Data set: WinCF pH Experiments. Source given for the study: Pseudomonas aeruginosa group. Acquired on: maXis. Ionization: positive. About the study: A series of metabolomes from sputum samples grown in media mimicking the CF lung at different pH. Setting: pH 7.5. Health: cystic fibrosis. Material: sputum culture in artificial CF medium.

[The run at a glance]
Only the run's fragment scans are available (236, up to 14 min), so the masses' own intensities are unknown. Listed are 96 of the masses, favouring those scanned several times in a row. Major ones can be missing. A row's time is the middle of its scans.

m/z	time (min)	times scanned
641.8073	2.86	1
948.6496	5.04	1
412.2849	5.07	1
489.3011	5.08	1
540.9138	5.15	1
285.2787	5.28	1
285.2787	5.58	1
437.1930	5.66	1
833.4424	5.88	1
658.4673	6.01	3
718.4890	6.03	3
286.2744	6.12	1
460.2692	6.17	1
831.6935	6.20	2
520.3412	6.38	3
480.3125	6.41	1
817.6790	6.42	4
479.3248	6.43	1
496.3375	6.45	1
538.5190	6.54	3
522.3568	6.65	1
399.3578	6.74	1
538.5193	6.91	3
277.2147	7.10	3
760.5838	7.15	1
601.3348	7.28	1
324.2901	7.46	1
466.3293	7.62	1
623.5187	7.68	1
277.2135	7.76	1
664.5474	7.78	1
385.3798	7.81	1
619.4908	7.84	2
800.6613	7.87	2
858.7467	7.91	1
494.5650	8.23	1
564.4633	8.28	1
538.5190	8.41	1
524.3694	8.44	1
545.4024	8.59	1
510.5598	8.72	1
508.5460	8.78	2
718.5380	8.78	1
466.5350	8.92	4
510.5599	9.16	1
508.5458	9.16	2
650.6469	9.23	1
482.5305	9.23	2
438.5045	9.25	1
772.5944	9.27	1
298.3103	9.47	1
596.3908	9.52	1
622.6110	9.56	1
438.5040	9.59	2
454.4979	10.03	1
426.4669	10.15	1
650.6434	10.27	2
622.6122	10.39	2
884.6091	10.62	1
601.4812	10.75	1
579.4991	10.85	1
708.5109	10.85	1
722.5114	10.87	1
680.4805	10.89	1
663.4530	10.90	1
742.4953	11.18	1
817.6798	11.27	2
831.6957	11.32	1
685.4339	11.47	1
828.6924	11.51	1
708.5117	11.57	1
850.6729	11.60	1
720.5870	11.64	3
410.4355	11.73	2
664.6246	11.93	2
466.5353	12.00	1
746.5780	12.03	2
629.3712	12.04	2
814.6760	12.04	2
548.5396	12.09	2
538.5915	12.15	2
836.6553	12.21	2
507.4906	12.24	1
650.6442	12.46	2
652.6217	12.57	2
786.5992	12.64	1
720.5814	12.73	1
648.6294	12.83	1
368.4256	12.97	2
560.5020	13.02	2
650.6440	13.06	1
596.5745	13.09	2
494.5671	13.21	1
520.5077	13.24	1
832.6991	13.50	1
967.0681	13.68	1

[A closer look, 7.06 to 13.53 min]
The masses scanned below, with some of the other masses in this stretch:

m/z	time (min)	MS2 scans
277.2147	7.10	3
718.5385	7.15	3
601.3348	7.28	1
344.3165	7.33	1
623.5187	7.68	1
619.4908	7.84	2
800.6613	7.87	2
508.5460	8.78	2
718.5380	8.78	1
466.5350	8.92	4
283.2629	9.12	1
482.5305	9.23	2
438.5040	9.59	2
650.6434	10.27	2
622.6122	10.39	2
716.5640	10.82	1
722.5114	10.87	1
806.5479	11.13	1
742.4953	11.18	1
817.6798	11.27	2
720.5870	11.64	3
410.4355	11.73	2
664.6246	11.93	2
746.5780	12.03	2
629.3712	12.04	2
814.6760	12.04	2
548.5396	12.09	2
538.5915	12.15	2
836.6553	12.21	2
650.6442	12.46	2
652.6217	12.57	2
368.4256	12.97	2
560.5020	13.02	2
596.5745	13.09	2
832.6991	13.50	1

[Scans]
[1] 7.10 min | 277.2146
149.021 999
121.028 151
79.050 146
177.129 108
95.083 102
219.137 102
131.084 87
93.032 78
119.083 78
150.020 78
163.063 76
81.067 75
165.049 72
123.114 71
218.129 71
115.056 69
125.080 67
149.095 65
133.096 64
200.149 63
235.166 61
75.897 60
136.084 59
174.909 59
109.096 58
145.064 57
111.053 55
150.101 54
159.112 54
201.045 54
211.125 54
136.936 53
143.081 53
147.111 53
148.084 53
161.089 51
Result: Ion formula probably C18H29O2+. A better scan would help confirm this. Much of the strong signal is not assigned to this ion.

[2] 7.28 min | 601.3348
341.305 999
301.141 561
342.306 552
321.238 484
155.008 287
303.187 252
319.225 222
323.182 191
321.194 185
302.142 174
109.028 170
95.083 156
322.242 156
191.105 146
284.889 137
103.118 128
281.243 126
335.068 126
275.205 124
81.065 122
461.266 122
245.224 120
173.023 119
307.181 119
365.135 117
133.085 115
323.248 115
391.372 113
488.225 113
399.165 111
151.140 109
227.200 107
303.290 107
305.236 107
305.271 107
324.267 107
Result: A weak lead: LPI 18:0, C27H53O12P, [M+H]+.

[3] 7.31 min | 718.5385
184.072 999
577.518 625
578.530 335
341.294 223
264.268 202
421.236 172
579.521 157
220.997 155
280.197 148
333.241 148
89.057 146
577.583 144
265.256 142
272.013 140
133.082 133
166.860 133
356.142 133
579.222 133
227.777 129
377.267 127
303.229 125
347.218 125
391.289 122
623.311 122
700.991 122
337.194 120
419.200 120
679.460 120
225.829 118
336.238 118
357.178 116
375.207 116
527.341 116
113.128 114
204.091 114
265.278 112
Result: Ion formula probably C39H77NO8P+.

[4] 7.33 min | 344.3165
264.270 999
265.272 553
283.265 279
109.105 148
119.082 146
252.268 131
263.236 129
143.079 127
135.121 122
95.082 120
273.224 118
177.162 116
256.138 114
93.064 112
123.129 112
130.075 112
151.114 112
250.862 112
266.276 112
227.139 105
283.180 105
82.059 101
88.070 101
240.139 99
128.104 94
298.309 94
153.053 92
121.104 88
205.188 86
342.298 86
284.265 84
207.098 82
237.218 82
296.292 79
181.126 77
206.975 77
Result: The ion is C20H42NO3+. Much of the strong signal is not assigned to this ion.

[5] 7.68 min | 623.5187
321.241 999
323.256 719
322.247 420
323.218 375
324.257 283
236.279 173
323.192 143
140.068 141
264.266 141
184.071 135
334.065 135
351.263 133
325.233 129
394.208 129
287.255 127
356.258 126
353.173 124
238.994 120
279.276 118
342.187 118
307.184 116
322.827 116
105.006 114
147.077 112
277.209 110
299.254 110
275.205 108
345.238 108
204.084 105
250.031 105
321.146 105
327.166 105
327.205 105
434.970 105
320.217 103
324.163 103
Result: Ion formula probably C36H72NaO6+. A better scan would help confirm this.

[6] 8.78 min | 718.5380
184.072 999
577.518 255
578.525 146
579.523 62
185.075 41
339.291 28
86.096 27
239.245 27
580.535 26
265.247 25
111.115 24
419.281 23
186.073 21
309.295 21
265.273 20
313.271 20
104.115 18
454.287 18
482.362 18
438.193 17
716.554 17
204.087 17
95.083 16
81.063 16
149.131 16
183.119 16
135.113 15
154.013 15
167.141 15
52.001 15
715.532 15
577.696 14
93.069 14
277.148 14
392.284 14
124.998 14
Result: The ion is C39H77NO8P+. A better scan would help confirm this. (p = 0.98).
Peak assignments: 577.518 C37H69O4+ | 578.525 C33H73NO4P+

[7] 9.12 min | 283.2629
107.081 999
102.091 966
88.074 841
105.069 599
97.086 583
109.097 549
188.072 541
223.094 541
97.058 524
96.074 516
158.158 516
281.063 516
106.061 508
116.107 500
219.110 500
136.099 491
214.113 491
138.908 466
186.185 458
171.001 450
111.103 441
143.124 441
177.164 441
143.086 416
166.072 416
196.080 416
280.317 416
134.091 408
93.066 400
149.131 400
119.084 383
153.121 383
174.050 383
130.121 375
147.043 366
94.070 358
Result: Ion formula probably C18H35O2+. Much of the strong signal is not assigned to this ion.

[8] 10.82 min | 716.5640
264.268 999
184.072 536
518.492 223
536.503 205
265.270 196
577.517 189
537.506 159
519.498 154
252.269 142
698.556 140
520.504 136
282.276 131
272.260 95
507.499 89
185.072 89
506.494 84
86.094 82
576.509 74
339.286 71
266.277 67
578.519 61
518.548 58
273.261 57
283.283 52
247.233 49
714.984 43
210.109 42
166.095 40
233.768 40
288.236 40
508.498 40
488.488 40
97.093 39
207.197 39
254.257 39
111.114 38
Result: Losses from the precursor: H2O to 698.556, C6H12O6 to 536.503. No formula scored well. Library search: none.

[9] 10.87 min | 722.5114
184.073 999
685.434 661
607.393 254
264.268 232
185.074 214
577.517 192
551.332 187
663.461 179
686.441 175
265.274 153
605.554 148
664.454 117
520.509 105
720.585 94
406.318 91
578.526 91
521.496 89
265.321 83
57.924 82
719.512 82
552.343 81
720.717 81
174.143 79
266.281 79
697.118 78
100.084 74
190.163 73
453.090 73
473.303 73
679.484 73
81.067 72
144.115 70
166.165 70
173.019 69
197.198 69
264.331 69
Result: Ion formula probably C39H74NNaO7P+. Another ion of the same compound would help confirm this. (p = 0.80).
Peak assignments: 264.268 C18H34N+ | 551.332 C28H51NNaO6P+• | 552.343 C28H52NNaO6P+ | 607.393 C32H59NNaO6P+• | 663.461 C36H67NNaO6P+•

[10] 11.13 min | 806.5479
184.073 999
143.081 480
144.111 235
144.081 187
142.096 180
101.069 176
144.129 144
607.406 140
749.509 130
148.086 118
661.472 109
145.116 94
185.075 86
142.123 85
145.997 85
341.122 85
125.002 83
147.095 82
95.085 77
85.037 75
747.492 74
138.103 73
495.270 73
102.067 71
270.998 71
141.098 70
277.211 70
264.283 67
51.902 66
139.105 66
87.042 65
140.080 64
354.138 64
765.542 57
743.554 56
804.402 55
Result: Small ions: 148.086 C8H10N3+, 144.081 C10H10N+, 143.081 C6H11N2O2+, 95.085 C7H11+. No formula scored well. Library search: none.

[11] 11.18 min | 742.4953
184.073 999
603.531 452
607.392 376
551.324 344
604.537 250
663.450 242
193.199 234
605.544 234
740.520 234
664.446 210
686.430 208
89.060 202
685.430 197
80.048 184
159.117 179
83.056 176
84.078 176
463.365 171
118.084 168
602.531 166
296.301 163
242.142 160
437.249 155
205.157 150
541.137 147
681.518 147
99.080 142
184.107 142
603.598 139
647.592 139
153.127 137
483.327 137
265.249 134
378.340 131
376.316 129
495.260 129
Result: Losses from the precursor: C4H8 to 686.430, C6H6 to 664.446. Small ions: 159.117 C12H15+, 89.060 C4H9O2+. Often a marker: 89.060 (polyethylene glycol unit); isomers are possible. No formula scored well. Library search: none.

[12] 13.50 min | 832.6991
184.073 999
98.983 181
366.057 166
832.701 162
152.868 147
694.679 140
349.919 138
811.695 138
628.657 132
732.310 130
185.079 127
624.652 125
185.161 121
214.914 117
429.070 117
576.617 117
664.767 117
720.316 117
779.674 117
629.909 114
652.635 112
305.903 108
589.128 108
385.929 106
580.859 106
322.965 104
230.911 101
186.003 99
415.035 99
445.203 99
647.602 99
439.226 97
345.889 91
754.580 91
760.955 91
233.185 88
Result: Ion formula probably C47H96N2O7P+. The selected precursor is its M+1 isotope peak.

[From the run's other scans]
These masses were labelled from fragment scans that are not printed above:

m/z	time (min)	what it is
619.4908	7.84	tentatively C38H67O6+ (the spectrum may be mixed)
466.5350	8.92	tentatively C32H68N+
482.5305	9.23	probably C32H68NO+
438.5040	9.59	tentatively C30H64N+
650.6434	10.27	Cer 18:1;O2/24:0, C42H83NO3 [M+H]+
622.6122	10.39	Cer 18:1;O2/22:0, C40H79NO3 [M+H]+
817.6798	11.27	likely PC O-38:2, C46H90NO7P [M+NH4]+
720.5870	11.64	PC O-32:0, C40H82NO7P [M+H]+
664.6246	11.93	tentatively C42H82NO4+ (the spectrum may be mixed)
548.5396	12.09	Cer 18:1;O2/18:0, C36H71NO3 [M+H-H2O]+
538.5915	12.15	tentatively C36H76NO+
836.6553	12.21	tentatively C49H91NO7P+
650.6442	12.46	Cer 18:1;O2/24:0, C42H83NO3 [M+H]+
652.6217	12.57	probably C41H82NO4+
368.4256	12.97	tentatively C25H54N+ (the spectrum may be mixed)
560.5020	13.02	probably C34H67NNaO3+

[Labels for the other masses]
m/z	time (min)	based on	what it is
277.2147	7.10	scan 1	tentatively C18H29O2+ (the spectrum may be mixed)
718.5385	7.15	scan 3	tentatively C39H77NO8P+
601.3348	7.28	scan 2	tentatively LPI 18:0, C27H53O12P [M+H]+
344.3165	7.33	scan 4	probably C20H42NO3+ (the spectrum may be mixed)
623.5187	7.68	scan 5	tentatively C36H72NaO6+
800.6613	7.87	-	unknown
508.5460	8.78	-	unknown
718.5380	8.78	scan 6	probably C39H77NO8P+
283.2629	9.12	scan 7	tentatively C18H35O2+ (the spectrum may be mixed)
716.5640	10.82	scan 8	unknown
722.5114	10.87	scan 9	tentatively C39H74NNaO7P+
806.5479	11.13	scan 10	unknown
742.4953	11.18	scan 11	unknown
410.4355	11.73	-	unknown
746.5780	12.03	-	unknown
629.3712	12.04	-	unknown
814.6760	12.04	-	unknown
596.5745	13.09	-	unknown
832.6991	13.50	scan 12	perhaps an isotope peak of C47H96N2O7P+